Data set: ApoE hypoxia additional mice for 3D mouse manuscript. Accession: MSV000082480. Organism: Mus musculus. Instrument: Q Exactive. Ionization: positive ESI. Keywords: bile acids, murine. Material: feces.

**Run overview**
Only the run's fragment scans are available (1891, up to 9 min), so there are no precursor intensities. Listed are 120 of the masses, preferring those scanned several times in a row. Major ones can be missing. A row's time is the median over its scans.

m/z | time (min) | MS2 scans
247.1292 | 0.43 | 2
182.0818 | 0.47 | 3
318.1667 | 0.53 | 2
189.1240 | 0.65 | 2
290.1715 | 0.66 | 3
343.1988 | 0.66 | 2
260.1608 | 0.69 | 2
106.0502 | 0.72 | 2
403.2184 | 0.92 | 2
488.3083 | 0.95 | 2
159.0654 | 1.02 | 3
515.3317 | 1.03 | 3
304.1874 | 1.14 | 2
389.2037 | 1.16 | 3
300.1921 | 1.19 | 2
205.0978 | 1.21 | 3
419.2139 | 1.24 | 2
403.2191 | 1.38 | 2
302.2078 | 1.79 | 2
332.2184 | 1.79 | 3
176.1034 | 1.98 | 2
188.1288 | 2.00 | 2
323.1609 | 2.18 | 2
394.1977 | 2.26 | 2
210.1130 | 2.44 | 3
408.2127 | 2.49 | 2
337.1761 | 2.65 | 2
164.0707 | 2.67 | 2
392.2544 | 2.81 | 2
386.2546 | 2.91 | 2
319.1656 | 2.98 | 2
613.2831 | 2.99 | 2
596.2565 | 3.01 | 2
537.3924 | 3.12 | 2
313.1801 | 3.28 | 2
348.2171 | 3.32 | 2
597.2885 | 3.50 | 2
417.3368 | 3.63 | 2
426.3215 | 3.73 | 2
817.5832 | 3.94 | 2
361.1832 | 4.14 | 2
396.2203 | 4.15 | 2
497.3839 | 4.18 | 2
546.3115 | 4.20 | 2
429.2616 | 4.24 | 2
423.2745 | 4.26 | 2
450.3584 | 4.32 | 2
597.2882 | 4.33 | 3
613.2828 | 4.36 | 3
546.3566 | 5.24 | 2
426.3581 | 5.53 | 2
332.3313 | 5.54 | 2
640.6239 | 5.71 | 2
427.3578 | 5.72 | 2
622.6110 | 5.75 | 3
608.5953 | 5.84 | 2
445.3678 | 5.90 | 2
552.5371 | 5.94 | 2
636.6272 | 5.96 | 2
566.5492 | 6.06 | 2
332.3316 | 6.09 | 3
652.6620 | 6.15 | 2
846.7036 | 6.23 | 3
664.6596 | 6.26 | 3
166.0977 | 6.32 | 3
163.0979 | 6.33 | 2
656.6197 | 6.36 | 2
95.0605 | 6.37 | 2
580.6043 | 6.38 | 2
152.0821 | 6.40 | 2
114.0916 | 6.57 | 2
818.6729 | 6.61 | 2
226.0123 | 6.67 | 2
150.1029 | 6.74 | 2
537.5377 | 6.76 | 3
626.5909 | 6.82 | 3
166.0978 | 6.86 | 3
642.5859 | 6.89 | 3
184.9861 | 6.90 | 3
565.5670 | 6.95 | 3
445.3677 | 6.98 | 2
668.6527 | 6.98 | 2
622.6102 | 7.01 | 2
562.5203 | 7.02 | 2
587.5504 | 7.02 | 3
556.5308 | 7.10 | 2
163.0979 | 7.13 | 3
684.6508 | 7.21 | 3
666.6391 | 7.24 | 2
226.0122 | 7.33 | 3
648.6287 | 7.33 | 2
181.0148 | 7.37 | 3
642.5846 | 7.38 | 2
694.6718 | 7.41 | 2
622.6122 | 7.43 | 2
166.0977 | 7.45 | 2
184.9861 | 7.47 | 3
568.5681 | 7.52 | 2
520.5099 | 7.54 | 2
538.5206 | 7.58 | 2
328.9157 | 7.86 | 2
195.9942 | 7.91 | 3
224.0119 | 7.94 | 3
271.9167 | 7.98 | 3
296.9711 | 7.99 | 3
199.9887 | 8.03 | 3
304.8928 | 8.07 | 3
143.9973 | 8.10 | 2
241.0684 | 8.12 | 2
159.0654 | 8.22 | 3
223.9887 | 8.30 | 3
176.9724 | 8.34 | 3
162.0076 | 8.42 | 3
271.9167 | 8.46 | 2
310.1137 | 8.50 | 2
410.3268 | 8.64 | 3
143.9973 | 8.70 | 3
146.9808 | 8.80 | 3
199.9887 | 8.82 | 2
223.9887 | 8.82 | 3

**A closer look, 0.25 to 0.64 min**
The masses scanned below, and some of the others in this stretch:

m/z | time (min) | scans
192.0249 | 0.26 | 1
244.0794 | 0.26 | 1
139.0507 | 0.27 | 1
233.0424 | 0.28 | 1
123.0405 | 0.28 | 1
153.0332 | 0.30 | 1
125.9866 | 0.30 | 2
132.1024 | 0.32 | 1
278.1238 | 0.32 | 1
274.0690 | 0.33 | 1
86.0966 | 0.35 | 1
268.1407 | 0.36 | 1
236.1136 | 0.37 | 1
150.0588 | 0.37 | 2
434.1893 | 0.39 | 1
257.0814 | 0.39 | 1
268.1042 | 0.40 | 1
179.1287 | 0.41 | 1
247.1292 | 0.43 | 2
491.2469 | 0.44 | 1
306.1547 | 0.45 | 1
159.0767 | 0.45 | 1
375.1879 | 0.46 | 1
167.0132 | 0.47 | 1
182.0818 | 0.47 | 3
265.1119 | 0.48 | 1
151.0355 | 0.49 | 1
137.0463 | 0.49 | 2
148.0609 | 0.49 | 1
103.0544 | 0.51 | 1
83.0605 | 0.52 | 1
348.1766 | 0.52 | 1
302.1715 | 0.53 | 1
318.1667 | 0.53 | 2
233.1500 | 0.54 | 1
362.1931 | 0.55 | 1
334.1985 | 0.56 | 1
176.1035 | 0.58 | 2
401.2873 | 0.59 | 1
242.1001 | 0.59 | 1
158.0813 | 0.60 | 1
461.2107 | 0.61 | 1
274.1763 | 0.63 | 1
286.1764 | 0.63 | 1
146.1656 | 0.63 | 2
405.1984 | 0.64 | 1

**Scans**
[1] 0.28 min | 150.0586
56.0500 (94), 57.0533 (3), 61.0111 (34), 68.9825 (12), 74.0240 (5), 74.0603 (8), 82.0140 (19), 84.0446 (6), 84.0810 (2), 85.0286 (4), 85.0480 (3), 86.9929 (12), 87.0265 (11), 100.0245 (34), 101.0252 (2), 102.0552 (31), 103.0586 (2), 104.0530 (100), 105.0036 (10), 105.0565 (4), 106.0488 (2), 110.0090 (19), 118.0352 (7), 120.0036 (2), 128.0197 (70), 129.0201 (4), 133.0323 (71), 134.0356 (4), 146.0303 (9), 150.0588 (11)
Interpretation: [M+H]+ of C5H11NO2S: Methionine, CSCCC(N)C(=O)O. Estimated probability 0.93.
Peaks: 150.0588 = C5H12NO2S+ precursor; 133.0323 = C5H9O2S+ loss of NH3; 104.0530 = C4H10NS+ loss of CH2O2; 102.0552 = C4H8NO2+ loss of CH4S; 87.0265 = C4H7S+ loss of CH5NO2; 84.0446 = C4H6NO+; 74.0603 = C3H8NO+ loss of C2H4OS; 74.0240 = C2H4NO2+ loss of C3H8S; 61.0111 = C2H5S+ loss of C3H7NO2; 56.0500 = C3H6N+ loss of C2H6O2S
Ranked candidates for C5H11NO2S [M+H]+: Methionine, CSCCC(N)C(=O)O (0.93); not listed (0.07)

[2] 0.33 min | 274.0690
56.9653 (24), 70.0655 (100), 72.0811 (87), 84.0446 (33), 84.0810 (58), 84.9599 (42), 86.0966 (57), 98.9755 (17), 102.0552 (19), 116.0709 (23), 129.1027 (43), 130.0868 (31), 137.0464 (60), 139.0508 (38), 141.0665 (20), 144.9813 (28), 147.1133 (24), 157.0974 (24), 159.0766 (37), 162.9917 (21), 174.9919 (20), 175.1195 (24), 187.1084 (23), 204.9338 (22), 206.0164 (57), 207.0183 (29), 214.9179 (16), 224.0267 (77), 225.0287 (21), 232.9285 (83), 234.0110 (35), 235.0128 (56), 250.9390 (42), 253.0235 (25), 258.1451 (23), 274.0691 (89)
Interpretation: Ion formula C9H17KNO6+; adduct and structure open. Another ion of the same compound would help confirm this. Much of the strong signal is not assigned to this ion.

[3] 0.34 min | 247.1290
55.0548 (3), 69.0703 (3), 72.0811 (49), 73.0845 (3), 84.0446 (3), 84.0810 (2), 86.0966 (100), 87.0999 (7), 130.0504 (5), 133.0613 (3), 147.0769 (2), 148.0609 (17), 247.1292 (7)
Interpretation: [M+H]+ of C10H18N2O5; probably Val-Glu, CC(C)C(N)C(=O)NC(CCC(=O)O)C(=O)O or a near isomer. Estimated probability 0.72. Class: Carboxylic acids and derivatives.
Peaks: 247.1292 = C10H19N2O5+ precursor; 148.0609 = C5H10NO4+ loss of C5H9NO; 130.0504 = C5H8NO3+ loss of C5H11NO2; 86.0966 = C5H12N+ loss of C5H7NO5; 72.0811 = C4H10N+ loss of C6H9NO5

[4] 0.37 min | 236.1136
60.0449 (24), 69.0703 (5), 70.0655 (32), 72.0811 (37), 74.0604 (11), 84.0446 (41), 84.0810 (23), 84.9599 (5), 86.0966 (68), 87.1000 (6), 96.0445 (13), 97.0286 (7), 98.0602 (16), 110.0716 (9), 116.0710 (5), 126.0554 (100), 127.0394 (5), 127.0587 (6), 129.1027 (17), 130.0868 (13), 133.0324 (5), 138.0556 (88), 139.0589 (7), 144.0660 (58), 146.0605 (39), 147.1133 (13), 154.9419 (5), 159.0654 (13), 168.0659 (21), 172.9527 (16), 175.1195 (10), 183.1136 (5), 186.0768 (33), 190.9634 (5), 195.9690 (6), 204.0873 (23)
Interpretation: [M+H]+ of C9H17NO6; a weak lead is Methyl 2-acetamido-2-deoxy-glucopyranoside, COC1OC(CO)C(O)C(O)C1NC(C)=O or something close to it. Estimated probability 0.68.
Peaks: 204.0873 = C8H14NO5+ loss of CH4O; 186.0768 = C8H12NO4+; 168.0659 = C8H10NO3+; 159.0654 = C7H11O4+ loss of C2H7NO2; 146.0605 = C9H8NO+; 144.0660 = C6H10NO3+ loss of C3H8O3; 138.0556 = C7H8NO2+; 130.0868 = C6H12NO2+ loss of C3H6O4; 127.0394 = C6H7O3+; 126.0554 = C6H8NO2+; 116.0710 = C5H10NO2+ loss of C4H8O4; 98.0602 = C5H8NO+ loss of C4H10O5; 97.0286 = C5H5O2+; 96.0445 = C5H6NO+; 86.0966 = C5H12N+ loss of C4H6O6; 84.0810 = C5H10N+ loss of C4H8O6; 84.0446 = C4H6NO+ loss of C5H12O5; 74.0604 = C3H8NO+ loss of C6H10O5; 72.0811 = C4H10N+ loss of C5H8O6; 70.0655 = C4H8N+ loss of C5H10O6; 69.0703 = C5H9+ loss of C4H9NO6; 60.0449 = C2H6NO+ loss of C7H12O5
Ranked candidates for C9H17NO6 [M+H]+: Methyl 2-acetamido-2-deoxy-glucopyranoside, COC1OC(CO)C(O)C(O)C1NC(C)=O (0.20); COC1C(O)C(CO)OC(O)C1NC(C)=O (0.03); not listed (0.77)

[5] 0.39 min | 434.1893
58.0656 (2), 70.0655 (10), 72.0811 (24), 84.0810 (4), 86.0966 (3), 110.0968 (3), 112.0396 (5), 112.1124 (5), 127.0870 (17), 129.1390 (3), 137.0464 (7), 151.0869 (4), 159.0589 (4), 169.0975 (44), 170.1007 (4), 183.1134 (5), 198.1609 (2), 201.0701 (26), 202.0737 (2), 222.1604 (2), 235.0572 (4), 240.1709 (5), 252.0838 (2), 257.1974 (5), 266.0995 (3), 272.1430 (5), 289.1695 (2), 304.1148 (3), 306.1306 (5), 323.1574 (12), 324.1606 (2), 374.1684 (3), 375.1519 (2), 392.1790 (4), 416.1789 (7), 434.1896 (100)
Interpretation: Likely formula C17H31N5O4S2 ([M+H]+, ion C17H32N5O4S2+). Estimated probability 0.87. Class: Carboxylic acids and derivatives.
Peaks: 434.1896 = C17H32N5O4S2+ precursor; 416.1789 = C17H30N5O3S2+ loss of H2O; 392.1790 = C15H30N5O3S2+ loss of C2H2O; 375.1519 = C15H27N4O3S2+ loss of C2H5NO; 374.1684 = C15H28N5O2S2+ loss of C2H4O2; 323.1574 = C12H27N4O2S2+ loss of C5H5NO2; 306.1306 = C12H24N3O2S2+ loss of C5H8N2O2; 304.1148 = C12H22N3O2S2+ loss of C5H10N2O2; 289.1695 = C12H25N4O2S+ loss of C5H7NO2S; 272.1430 = C12H22N3O2S+ loss of C5H10N2O2S; 266.0995 = C9H20N3O2S2+ loss of C8H12N2O2; 257.1974 = C12H25N4O2+ loss of C5H7NO2S2; 240.1709 = C12H22N3O2+ loss of C5H10N2O2S2; 222.1604 = C12H20N3O+; 198.1609 = C10H20N3O+; 183.1134 = C9H15N2O2+; 169.0975 = C8H13N2O2+; 159.0589 = C6H11N2OS+; 151.0869 = C8H11N2O+; 129.1390 = C7H17N2+; 127.0870 = C6H11N2O+; 112.1124 = C7H14N+; 112.0396 = C5H6NO2+; 110.0968 = C7H12N+; 86.0966 = C5H12N+; 84.0810 = C5H10N+; 72.0811 = C4H10N+; 70.0655 = C4H8N+; 58.0656 = C3H8N+

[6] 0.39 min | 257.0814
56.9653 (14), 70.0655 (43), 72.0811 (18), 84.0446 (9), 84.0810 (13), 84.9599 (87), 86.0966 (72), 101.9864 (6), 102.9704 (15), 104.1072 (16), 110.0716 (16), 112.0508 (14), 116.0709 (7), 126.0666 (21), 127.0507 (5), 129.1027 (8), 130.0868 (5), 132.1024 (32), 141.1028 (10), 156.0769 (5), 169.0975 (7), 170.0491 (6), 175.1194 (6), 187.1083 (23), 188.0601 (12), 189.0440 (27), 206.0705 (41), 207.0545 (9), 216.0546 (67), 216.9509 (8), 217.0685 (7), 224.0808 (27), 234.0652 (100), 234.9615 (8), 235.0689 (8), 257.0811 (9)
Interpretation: Likely calcium adduct ion: CaC9H17N2O4+. Estimated probability 0.50.

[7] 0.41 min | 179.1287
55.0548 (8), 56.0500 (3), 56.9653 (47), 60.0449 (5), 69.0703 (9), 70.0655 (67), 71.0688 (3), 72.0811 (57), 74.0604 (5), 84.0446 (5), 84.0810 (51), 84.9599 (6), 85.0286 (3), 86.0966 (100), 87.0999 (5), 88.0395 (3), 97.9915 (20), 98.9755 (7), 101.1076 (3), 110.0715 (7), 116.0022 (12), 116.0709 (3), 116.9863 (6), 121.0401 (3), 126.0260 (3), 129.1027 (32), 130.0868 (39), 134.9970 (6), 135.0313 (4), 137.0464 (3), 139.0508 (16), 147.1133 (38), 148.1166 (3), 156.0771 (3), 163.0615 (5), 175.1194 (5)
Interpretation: Tentative composition C9H15N4+. Another ion of the same compound would help confirm this. Estimated probability 0.56.
Peaks: 110.0715 = C5H8N3+ loss of C4H7N; 86.0966 = C5H12N+ loss of C4H3N3; 84.0810 = C5H10N+ loss of C4H5N3; 72.0811 = C4H10N+ loss of C5H5N3; 70.0655 = C4H8N+ loss of C5H7N3; 69.0703 = C5H9+ loss of C4H6N4; 55.0548 = C4H7+ loss of C5H8N4

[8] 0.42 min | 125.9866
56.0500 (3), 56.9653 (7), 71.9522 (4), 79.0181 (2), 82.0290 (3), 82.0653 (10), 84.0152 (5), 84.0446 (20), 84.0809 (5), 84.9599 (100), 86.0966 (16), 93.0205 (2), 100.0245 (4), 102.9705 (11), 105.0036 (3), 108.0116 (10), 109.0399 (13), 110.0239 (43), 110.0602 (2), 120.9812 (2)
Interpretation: Likely inorganic or metal-containing ion. This scan alone may not settle the call. Estimated probability 0.78.

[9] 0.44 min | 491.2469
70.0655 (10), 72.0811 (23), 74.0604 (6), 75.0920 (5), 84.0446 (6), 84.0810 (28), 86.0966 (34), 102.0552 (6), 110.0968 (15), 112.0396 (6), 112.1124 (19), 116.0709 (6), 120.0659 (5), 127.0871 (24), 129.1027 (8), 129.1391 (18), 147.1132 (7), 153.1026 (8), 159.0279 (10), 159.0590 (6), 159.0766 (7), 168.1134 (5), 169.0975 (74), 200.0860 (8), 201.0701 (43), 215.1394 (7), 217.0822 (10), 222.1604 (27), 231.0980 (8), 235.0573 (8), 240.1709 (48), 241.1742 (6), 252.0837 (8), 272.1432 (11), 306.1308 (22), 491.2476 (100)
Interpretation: Low-mass fragments fit 169.0975 C8H13N2O2+, 168.1134 C8H14N3O+, 159.0766 C6H11N2O3+, 153.1026 C8H13N2O+, 147.1132 C6H15N2O2+, 129.1391 C7H17N2+, 129.1027 C6H13N2O+, 127.0871 C6H11N2O+, 120.0659 C4H10NO3+, 116.0709 C5H10NO2+, 112.1124 C7H14N+, 112.0396 C5H6NO2+, 110.0968 C7H12N+, 102.0552 C4H8NO2+, 86.0966 C5H12N+, 84.0810 C5H10N+, 84.0446 C4H6NO+, 75.0920 C3H11N2+, 74.0604 C3H8NO+, 72.0811 C4H10N+, 70.0655 C4H8N+. No confident formula. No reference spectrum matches.

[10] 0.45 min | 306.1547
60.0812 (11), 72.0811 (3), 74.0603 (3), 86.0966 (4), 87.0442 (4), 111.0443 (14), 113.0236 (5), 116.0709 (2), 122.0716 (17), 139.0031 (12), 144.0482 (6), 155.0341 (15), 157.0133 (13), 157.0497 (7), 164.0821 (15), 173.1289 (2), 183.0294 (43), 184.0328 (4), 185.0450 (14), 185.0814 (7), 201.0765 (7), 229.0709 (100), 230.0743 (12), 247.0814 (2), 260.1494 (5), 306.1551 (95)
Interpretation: Tentative composition C13H24NO7+. Estimated probability 0.71.
Peaks: 306.1551 = C13H24NO7+ precursor; 260.1494 = C12H22NO5+ loss of CH2O2; 229.0709 = C10H13O6+; 201.0765 = C9H13O5+ loss of C4H11NO2; 185.0814 = C9H13O4+ loss of C4H11NO3; 157.0497 = C7H9O4+ loss of C6H15NO3; 157.0133 = C6H5O5+; 155.0341 = C7H7O4+; 113.0236 = C5H5O3+ loss of C8H19NO4; 111.0443 = C6H7O2+ loss of C7H17NO5; 87.0442 = C4H7O2+; 86.0966 = C5H12N+; 60.0812 = C3H10N+

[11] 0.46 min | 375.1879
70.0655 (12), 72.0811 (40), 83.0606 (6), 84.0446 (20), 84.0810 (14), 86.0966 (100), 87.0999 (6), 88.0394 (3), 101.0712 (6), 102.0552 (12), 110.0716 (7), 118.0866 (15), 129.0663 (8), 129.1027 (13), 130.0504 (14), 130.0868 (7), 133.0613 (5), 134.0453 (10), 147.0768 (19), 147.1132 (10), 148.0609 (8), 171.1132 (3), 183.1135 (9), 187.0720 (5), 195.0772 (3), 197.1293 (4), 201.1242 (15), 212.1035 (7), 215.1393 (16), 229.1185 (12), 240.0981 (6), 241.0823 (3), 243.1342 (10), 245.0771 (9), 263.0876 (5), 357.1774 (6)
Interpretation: [M+H]+ of C15H26N4O7; a weak lead is Leu-Asp-Gln, CC(C)CC(N)C(=O)NC(CC(=O)O)C(=O)NC(CCC(N)=O)C(=O)O or something close to it. Estimated probability 0.52. Class: Polypeptides.
Peaks: 357.1774 = C15H25N4O6+ loss of H2O; 263.0876 = C9H15N2O7+ loss of C6H12N2; 245.0771 = C9H13N2O6+ loss of C6H14N2O; 243.1342 = C11H19N2O4+ loss of C4H8N2O3; 240.0981 = C10H14N3O4+ loss of C5H13NO3; 229.1185 = C10H17N2O4+ loss of C5H10N2O3; 215.1393 = C10H19N2O3+ loss of C5H8N2O4; 212.1035 = C9H14N3O3+ loss of C6H13NO4; 201.1242 = C9H17N2O3+ loss of C6H10N2O4; 197.1293 = C10H17N2O2+ loss of C5H10N2O5; 187.0720 = C7H11N2O4+ loss of C8H16N2O3; 183.1135 = C9H15N2O2+ loss of C6H12N2O5; 148.0609 = C5H10NO4+; 147.1132 = C6H15N2O2+; 147.0768 = C5H11N2O3+; 134.0453 = C4H8NO4+; 133.0613 = C4H9N2O3+; 130.0868 = C6H12NO2+; 130.0504 = C5H8NO3+; 129.1027 = C6H13N2O+; 129.0663 = C5H9N2O2+; 118.0866 = C5H12NO2+; 110.0716 = C5H8N3+; 102.0552 = C4H8NO2+; 101.0712 = C4H9N2O+; 86.0966 = C5H12N+; 84.0810 = C5H10N+; 84.0446 = C4H6NO+; 83.0606 = C4H7N2+; 72.0811 = C4H10N+; 70.0655 = C4H8N+
Ranked candidates for C15H26N4O7 [M+H]+: Leu-Asp-Gln, CC(C)CC(N)C(=O)NC(CC(=O)O)C(=O)NC(CCC(N)=O)C(=O)O (0.16); not listed (0.84)

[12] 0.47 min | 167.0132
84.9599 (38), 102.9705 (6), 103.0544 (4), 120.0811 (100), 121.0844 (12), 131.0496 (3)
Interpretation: Likely calcium adduct ion: CaC5H7N2O2+. This scan alone may not settle the call. Estimated probability 0.84.

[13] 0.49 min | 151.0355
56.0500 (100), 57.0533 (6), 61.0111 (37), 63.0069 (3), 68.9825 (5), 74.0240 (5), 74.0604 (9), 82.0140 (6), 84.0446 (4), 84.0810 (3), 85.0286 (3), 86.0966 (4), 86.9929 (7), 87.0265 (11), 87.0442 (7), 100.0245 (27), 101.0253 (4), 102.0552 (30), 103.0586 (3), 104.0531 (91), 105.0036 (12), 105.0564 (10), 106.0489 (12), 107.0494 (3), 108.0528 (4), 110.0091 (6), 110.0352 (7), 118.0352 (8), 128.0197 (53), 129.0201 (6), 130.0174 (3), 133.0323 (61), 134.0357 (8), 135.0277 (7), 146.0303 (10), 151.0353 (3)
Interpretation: Likely magnesium adduct ion: MgC5H7N2O2+. This scan alone may not settle the call. Estimated probability 0.77.

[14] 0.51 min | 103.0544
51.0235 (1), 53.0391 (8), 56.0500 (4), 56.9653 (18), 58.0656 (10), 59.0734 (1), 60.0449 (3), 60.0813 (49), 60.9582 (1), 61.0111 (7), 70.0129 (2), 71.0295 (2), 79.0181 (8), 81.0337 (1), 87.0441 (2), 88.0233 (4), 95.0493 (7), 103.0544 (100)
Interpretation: Tentative composition C8H7+. The call may need more than this one scan.

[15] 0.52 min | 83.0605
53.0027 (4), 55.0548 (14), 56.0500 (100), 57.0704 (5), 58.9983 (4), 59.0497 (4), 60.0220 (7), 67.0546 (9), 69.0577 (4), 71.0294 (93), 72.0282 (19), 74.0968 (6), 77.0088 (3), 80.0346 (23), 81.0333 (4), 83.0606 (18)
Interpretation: Ion formula C4H7N2+; adduct and structure open. This scan alone may not settle the call. Much of the strong signal is not assigned to this ion.

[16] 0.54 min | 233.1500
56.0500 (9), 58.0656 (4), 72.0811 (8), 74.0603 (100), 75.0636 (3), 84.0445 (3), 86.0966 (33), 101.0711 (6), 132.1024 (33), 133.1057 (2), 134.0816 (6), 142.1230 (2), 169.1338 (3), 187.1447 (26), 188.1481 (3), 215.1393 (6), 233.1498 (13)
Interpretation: Likely formula C10H20N2O4 ([M+H]+, ion C10H21N2O4+). Estimated probability 0.98. Class: Carboxylic acids and derivatives.
Peaks: 233.1498 = C10H21N2O4+ precursor; 215.1393 = C10H19N2O3+ loss of H2O; 187.1447 = C9H19N2O2+ loss of CH2O2; 134.0816 = C5H12NO3+ loss of C5H9NO; 132.1024 = C6H14NO2+ loss of C4H7NO2; 101.0711 = C4H9N2O+ loss of C6H12O3; 86.0966 = C5H12N+ loss of C5H9NO4; 74.0603 = C3H8NO+ loss of C7H13NO3; 72.0811 = C4H10N+ loss of C6H11NO4; 56.0500 = C3H6N+ loss of C7H15NO4

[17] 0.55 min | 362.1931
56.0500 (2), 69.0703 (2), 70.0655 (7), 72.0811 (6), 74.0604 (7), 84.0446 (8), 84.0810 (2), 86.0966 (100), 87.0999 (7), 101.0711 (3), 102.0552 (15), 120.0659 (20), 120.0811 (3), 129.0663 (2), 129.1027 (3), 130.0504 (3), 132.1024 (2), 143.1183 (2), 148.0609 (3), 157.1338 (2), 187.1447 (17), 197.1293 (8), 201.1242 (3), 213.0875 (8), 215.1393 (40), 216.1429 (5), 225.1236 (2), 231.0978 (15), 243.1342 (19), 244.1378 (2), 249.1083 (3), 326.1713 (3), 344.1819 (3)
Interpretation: Likely formula C15H27N3O7 ([M+H]+, ion C15H28N3O7+). Estimated probability 1.00. Class: Polypeptides.
Peaks: 243.1342 = C11H19N2O4+ loss of C4H9NO3; 231.0978 = C9H15N2O5+ loss of C6H13NO2; 215.1393 = C10H19N2O3+ loss of C5H9NO4; 213.0875 = C9H13N2O4+ loss of C6H15NO3; 197.1293 = C10H17N2O2+ loss of C5H11NO5; 187.1447 = C9H19N2O2+ loss of C6H9NO5; 120.0659 = C4H10NO3+; 102.0552 = C4H8NO2+; 86.0966 = C5H12N+; 84.0446 = C4H6NO+; 74.0604 = C3H8NO+; 72.0811 = C4H10N+; 70.0655 = C4H8N+
Ranked candidates for C15H27N3O7 [M+H]+: Leu-Glu-Thr, CC(C)CC(N)C(=O)NC(CCC(=O)O)C(=O)NC(C(=O)O)C(C)O (0.09); Ile-Glu-Thr, CCC(C)C(N)C(=O)NC(CCC(=O)O)C(=O)NC(C(=O)O)C(C)O (0.05); Leu-Thr-Glu, CC(C)CC(N)C(=O)NC(C(=O)NC(CCC(=O)O)C(=O)O)C(C)O (0.04); not listed (0.82)

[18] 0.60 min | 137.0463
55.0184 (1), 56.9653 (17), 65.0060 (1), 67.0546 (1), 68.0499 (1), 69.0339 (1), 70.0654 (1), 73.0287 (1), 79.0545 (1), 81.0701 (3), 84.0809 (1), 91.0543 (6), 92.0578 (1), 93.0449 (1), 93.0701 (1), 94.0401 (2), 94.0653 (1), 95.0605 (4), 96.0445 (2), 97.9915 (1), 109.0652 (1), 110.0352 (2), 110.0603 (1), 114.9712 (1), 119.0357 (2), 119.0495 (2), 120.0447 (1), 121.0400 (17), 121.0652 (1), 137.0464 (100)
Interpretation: Likely formula C5H4N4O ([M+H]+, ion C5H5N4O+).

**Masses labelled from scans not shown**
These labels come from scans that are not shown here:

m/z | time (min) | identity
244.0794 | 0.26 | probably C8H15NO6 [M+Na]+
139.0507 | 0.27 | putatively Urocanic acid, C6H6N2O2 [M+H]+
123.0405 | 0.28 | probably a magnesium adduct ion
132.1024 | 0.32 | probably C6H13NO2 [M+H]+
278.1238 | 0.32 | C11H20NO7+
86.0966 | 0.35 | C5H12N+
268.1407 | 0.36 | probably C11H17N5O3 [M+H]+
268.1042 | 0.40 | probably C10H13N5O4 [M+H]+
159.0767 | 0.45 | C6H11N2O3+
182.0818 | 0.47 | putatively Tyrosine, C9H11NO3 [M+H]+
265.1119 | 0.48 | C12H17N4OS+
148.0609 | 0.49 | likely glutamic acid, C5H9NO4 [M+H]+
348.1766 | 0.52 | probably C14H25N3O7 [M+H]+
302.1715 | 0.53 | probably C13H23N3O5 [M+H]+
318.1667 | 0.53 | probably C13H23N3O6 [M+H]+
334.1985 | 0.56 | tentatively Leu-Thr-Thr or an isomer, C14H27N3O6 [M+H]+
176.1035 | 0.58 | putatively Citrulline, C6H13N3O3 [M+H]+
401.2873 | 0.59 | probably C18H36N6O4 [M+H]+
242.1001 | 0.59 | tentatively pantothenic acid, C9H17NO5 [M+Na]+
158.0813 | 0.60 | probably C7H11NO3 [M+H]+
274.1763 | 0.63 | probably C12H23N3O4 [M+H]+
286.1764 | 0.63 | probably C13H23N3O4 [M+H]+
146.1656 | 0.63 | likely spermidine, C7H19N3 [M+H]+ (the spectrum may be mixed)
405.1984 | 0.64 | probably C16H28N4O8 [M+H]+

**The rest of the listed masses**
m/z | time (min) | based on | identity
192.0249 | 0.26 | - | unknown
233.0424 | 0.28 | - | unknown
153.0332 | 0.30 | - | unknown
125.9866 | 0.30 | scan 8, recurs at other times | probably an inorganic or metal-containing ion (perhaps background, or a peak's tail)
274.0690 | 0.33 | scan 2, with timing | probably [M+K]+ of the molecule that gives 236.1136 (tentatively Methyl 2-acetamido-2-deoxy-glucopyranoside or an isomer)
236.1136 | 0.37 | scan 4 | tentatively Methyl 2-acetamido-2-deoxy-glucopyranoside or an isomer, C9H17NO6 [M+H]+
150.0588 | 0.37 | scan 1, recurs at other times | Methionine, C5H11NO2S [M+H]+ (perhaps background, or a peak's tail)
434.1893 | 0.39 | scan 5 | probably C17H31N5O4S2 [M+H]+
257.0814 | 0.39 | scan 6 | probably a calcium adduct ion
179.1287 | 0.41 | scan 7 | tentatively C9H15N4+
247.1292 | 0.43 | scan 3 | likely Val-Glu or an isomer, C10H18N2O5 [M+H]+
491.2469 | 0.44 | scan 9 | unknown
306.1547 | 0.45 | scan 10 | tentatively C13H24NO7+
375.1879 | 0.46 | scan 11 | tentatively Leu-Asp-Gln or an isomer, C15H26N4O7 [M+H]+
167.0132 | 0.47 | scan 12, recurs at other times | probably a calcium adduct ion (perhaps background, or a peak's tail)
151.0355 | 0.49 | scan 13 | probably a magnesium adduct ion
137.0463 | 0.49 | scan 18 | probably C5H4N4O [M+H]+
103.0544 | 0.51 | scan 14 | tentatively C8H7+
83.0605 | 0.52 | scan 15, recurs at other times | probably C4H7N2+ (the spectrum may be mixed) (perhaps background, or a peak's tail)
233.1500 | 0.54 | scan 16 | probably C10H20N2O4 [M+H]+
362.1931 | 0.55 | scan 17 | probably C15H27N3O7 [M+H]+
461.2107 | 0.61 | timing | probably [2M+Na]+ of the molecule that gives 242.1001 (tentatively pantothenic acid)

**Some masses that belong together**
- At 0.37 min, 2 masses probably come from one molecule, tentatively Methyl 2-acetamido-2-deoxy-glucopyranoside or an isomer (C9H17NO6): 236.1136 [M+H]+ and 274.0690 [M+K]+.
- At 0.59 min, 2 masses probably come from one molecule, tentatively pantothenic acid (C9H17NO5): 242.1001 [M+Na]+ and 461.2107 [2M+Na]+.